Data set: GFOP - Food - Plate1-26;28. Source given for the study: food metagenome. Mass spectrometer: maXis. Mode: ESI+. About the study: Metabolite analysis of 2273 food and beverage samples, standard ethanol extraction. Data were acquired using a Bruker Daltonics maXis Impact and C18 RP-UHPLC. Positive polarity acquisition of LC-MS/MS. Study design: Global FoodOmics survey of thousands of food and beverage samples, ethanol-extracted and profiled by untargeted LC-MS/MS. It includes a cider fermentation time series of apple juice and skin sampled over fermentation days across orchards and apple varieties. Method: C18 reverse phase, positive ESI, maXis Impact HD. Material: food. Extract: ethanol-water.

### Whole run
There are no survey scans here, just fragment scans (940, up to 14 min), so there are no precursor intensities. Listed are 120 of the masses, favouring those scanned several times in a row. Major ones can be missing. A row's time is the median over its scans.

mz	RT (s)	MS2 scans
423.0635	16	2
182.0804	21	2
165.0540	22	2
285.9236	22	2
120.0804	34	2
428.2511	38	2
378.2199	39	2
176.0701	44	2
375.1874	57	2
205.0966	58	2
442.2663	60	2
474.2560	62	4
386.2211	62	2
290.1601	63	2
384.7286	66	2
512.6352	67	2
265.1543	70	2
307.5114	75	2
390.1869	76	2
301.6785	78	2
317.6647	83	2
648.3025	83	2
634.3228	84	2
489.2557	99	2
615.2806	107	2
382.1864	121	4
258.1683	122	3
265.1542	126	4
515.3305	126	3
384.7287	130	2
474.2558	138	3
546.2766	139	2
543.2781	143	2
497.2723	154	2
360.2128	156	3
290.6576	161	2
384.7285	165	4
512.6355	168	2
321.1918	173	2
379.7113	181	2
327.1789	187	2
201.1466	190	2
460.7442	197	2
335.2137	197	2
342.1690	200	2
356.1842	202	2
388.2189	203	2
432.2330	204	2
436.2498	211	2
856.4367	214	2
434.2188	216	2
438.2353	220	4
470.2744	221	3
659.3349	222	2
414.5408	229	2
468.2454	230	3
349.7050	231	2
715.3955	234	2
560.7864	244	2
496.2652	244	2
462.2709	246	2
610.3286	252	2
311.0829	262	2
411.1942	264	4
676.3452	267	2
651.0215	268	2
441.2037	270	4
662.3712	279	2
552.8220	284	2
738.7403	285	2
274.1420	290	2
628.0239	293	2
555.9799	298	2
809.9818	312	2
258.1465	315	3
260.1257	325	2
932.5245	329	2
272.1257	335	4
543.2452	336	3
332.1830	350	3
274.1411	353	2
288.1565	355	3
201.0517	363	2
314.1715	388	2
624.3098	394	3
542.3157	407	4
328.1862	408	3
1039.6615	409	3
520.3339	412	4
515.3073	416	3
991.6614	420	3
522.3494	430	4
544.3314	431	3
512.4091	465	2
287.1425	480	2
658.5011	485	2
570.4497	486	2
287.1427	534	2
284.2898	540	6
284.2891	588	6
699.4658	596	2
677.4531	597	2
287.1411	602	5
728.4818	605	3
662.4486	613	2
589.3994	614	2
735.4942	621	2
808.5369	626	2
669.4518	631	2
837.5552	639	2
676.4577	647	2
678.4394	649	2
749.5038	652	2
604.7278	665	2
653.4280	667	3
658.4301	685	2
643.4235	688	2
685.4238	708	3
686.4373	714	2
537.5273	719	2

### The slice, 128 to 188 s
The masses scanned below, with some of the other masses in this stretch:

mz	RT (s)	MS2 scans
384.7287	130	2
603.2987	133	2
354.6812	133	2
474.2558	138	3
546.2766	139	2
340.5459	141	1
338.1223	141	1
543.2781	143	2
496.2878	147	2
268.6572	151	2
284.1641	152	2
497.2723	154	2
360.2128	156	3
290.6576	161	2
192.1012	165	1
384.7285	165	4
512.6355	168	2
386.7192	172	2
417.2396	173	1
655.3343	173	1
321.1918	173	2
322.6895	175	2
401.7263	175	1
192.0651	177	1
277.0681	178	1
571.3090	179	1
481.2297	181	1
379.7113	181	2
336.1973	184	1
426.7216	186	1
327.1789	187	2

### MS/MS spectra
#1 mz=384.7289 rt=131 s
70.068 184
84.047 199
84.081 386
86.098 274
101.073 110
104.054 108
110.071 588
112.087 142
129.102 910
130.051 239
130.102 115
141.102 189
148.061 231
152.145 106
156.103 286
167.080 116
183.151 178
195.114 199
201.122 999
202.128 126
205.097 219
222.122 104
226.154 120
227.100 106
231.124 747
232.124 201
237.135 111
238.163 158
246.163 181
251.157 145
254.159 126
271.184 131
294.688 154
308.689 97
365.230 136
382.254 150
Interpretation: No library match. No confident formula. By mass alone: 84.081 C5H10N+. Possible markers: 84.081 (lysine or pipecolate immonium).

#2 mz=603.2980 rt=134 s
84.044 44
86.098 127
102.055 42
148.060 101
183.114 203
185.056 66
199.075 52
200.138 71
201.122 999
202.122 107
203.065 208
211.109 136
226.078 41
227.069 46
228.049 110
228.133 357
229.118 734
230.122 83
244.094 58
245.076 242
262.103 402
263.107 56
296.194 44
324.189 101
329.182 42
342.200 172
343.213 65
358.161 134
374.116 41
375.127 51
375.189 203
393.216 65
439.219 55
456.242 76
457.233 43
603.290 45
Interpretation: Ion C25H43N6O11+, likely [M+H]+ of C25H42N6O11; structure open.
Assigned peaks:
m/z 84.044 C4H6NO+
m/z 102.055 C4H8NO2+
m/z 148.060 C5H10NO4+
m/z 183.114 C9H15N2O2+
m/z 199.075 C13H11O2+
m/z 200.138 C9H18N3O2+
m/z 201.122 C9H17N2O3+
m/z 202.122 C13H16NO+
m/z 203.065 C7H11N2O5+
m/z 227.069 C14H11O3+
m/z 228.133 C10H18N3O3+
m/z 262.103 C9H16N3O6+
m/z 358.161 C15H24N3O7+
m/z 603.290 C25H43N6O11+ precursor

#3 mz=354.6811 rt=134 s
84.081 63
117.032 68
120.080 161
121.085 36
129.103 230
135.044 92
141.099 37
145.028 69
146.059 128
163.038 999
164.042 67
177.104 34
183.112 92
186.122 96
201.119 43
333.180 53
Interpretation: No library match. No confident formula. By mass alone: 129.103 C6H13N2O+, 84.081 C5H10N+.

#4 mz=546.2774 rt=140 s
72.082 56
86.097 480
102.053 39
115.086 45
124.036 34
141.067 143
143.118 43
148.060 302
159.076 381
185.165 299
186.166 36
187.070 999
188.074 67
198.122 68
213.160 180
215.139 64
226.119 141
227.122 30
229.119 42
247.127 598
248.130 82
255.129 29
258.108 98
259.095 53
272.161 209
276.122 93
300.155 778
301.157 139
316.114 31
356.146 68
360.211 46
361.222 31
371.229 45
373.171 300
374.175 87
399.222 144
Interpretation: Ion C23H40N5O10+, likely [M+H]+ of C23H39N5O10; structure open.
Assigned peaks:
m/z 86.097 C5H12N+
m/z 115.086 C5H11N2O+
m/z 143.118 C7H15N2O+
m/z 159.076 C6H11N2O3+
m/z 185.165 C10H21N2O+
m/z 187.070 C7H11N2O4+
m/z 198.122 C9H16N3O2+
m/z 213.160 C11H21N2O2+
m/z 215.139 C10H19N2O3+
m/z 226.119 C10H16N3O3+
m/z 229.119 C10H17N2O4+
m/z 247.127 C10H19N2O5+
m/z 258.108 C10H16N3O5+
m/z 272.161 C12H22N3O4+
m/z 300.155 C13H22N3O5+
m/z 360.211 C16H30N3O6+ (loss of C7H10N2O4)
m/z 373.171 C15H25N4O7+ (loss of C8H15NO3)

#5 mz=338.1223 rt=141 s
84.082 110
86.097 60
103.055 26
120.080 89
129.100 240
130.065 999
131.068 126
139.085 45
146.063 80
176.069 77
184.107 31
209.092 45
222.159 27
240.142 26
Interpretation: Ion C16H20NO7+, likely [M+H]+ of C16H19NO7; structure open.
Ranked candidates for C16H19NO7 [M+H]+:
1-DL-(Indole-3-acetyl)-myo-inositol, O=C(Cc1c[nH]c2ccccc12)OC1C(O)C(O)C(O)C(O)C1O: 0.27
Iaa-glucose, O=C(Cc1c[nH]c2ccccc12)OC1OC(CO)C(O)C(O)C1O: 0.11
none of these: 0.62
Assigned peaks:
m/z 84.082 C5H10N+
m/z 86.097 C5H12N+
m/z 120.080 C8H10N+
m/z 130.065 C9H8N+
m/z 176.069 C10H10NO2+ (loss of C6H10O5)

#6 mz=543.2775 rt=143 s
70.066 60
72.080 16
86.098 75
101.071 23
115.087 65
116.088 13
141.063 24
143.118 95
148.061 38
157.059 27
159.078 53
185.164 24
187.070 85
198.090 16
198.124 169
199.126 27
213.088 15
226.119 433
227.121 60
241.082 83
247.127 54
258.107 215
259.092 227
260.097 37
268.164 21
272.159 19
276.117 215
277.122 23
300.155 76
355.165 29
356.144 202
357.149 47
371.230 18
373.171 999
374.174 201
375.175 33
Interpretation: Ion C23H39N6O9+, likely [M+H]+ of C23H38N6O9; structure open.
Ranked candidates for C23H38N6O9 [M+H]+:
CCC(C)C(NC(=O)CN)C(=O)N1CCCC1C(=O)NC(CCC(N)=O)C(=O)NC(CCC(=O)O)C(=O)O (in silico): 0.12
CC(C)CC(NC(=O)CN)C(=O)N1CCCC1C(=O)NC(CCC(N)=O)C(=O)NC(CCC(=O)O)C(=O)O (in silico): 0.09
none of these: 0.79
Assigned peaks:
m/z 70.066 C4H8N+
m/z 115.087 C5H11N2O+
m/z 143.118 C7H15N2O+
m/z 187.070 C7H11N2O4+
m/z 198.124 C9H16N3O2+
m/z 226.119 C10H16N3O3+
m/z 247.127 C10H19N2O5+
m/z 258.107 C10H16N3O5+
m/z 276.117 C10H18N3O6+
m/z 300.155 C13H22N3O5+
m/z 356.144 C15H22N3O7+ (loss of C8H17N3O2)
m/z 373.171 C15H25N4O7+ (loss of C8H14N2O2)

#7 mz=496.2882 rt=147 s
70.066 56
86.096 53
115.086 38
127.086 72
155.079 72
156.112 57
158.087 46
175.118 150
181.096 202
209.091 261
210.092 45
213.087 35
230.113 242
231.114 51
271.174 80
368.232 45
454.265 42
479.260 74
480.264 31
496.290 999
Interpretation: Ion C22H38N7O6+, likely [M+H]+ of C22H37N7O6; structure open. Likely class: Polypeptides.
Assigned peaks:
m/z 70.066 C4H8N+
m/z 86.096 C5H12N+
m/z 115.086 C5H11N2O+
m/z 127.086 C6H11N2O+
m/z 156.112 C7H14N3O+
m/z 175.118 C6H15N4O2+
m/z 181.096 C9H13N2O2+
m/z 209.091 C10H13N2O3+
m/z 271.174 C12H23N4O3+
m/z 454.265 C21H36N5O6+ (loss of CH2N2)
m/z 479.260 C22H35N6O6+ (loss of NH3)
m/z 496.290 C22H38N7O6+ precursor

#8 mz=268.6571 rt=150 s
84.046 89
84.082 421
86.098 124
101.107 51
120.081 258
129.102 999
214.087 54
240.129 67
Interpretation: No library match. No confident formula.

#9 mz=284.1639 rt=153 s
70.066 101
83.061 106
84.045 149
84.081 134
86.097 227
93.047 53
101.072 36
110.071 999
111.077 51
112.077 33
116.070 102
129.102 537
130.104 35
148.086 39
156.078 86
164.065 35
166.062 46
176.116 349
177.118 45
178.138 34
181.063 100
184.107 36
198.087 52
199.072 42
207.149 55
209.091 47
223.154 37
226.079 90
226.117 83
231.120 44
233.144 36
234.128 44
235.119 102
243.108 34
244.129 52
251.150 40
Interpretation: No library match. No confident formula. By mass alone: 116.070 C5H10NO2+, 86.097 C5H12N+, 84.081 C5H10N+, 84.045 C4H6NO+, 83.061 C4H7N2+. Possible markers: 86.097 (leucine or isoleucine immonium).

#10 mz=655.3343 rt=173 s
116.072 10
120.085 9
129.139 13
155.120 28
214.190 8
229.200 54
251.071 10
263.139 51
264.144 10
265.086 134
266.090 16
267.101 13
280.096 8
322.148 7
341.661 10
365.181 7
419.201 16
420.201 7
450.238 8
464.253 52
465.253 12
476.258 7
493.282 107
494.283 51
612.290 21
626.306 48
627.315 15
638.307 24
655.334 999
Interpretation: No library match. No confident formula. Losses from the precursor: NH3 to 638.307, C6H10O5 to 493.282. By mass alone: 129.139 C7H17N2+.

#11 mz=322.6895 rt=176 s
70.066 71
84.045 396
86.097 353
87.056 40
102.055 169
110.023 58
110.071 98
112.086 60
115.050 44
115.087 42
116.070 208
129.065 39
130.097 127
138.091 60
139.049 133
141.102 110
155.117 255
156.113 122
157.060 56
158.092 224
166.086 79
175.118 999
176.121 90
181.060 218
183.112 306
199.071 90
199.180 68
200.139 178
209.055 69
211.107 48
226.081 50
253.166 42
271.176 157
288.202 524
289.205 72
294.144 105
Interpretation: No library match. No confident formula. By mass alone: 116.070 C5H10NO2+, 110.023 C5H4NO2+, 102.055 C4H8NO2+, 86.097 C5H12N+, 84.045 C4H6NO+. Possible markers: 86.097 (leucine or isoleucine immonium), 84.045 (glutamate or glutamine fragment).

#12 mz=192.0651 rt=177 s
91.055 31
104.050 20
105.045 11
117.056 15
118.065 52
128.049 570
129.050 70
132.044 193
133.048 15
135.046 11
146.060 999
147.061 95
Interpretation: [M+H]+ of (2-oxo-2,3-dihydro-1H-indol-3-yl)acetic acid (C10H9NO3); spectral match. O=C(O)CC1C(O)=Nc2ccccc21 Could also be 2-oxo-1,2,3,4-tetrahydroquinoline-4-carboxylic acid (O=C1CC(C(=O)O)c2ccccc2N1).
Assigned peaks:
m/z 104.050 C7H6N+ (loss of C3H4O3)
m/z 118.065 C8H8N+ (loss of C2H2O3)
m/z 128.049 C9H6N+ (loss of CH2O2 + H2O)
m/z 132.044 C8H6NO+ (loss of C2H4O2)
m/z 146.060 C9H8NO+ (loss of CH2O2)

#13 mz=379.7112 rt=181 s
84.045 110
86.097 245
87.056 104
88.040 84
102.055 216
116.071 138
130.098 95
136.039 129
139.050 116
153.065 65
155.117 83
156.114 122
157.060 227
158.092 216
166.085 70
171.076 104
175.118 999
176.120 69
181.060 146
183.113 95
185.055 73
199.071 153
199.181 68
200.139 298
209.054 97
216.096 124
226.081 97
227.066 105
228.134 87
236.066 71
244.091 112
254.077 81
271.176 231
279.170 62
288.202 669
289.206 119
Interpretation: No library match. No confident formula. By mass alone: 116.071 C5H10NO2+, 102.055 C4H8NO2+, 88.040 C3H6NO2+, 87.056 C3H7N2O+, 86.097 C5H12N+, 84.045 C4H6NO+. Possible markers: 86.097 (leucine or isoleucine immonium).

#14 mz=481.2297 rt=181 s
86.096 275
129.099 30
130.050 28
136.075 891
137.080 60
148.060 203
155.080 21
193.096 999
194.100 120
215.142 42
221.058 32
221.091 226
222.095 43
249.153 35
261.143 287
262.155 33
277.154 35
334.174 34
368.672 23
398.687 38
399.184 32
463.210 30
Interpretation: Ion C22H33N4O8+, likely [M+H]+ of C22H32N4O8; structure open.
Ranked candidates for C22H32N4O8 [M+H]+:
CC(C)CC(NC(=O)C(Cc1ccc(O)cc1)NC(=O)CN)C(=O)NC(CCC(=O)O)C(=O)O (in silico): 0.17
none of these: 0.83
Assigned peaks:
m/z 86.096 C5H12N+
m/z 136.075 C8H10NO+
m/z 148.060 C5H10NO4+
m/z 193.096 C10H13N2O2+
m/z 215.142 C15H19O+
m/z 221.091 C11H13N2O3+
m/z 261.143 C11H21N2O5+

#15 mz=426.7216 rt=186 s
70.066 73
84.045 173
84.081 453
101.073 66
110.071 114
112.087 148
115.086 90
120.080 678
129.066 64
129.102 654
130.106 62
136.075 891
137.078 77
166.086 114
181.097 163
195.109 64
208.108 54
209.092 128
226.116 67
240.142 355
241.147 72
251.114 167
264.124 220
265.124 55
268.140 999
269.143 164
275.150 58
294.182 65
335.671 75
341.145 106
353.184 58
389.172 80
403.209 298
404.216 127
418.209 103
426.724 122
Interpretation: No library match. No confident formula. By mass alone: 120.080 C8H10N+, 115.086 C5H11N2O+, 84.081 C5H10N+, 84.045 C4H6NO+. Possible markers: 120.080 (phenylalanine immonium), 84.081 (lysine or pipecolate immonium), 84.045 (glutamate or glutamine fragment).

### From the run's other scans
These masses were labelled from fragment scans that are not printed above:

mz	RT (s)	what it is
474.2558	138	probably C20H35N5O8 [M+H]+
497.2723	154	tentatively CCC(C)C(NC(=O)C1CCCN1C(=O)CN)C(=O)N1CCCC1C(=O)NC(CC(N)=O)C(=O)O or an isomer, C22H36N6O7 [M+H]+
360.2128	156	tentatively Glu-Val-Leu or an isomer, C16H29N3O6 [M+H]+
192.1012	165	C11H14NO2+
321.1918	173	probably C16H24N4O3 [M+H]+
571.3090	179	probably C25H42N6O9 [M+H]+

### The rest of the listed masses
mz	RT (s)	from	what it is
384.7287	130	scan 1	not assigned
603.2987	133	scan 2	probably C25H42N6O11 [M+H]+
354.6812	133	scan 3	not assigned
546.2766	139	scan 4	probably C23H39N5O10 [M+H]+
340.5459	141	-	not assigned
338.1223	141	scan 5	probably C16H19NO7 [M+H]+
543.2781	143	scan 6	probably C23H38N6O9 [M+H]+
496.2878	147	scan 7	probably C22H37N7O6 [M+H]+
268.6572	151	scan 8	not assigned
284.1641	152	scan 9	not assigned
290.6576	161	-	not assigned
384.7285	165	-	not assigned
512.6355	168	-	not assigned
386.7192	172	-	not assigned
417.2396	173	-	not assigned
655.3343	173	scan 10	not assigned
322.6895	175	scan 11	not assigned
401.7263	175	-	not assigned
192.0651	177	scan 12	putatively (2-oxo-2,3-dihydro-1H-indol-3-yl)acetic acid or an isomer, C10H9NO3 [M+H]+
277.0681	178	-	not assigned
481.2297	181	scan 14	probably C22H32N4O8 [M+H]+
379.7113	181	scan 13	not assigned
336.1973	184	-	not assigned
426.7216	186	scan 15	not assigned
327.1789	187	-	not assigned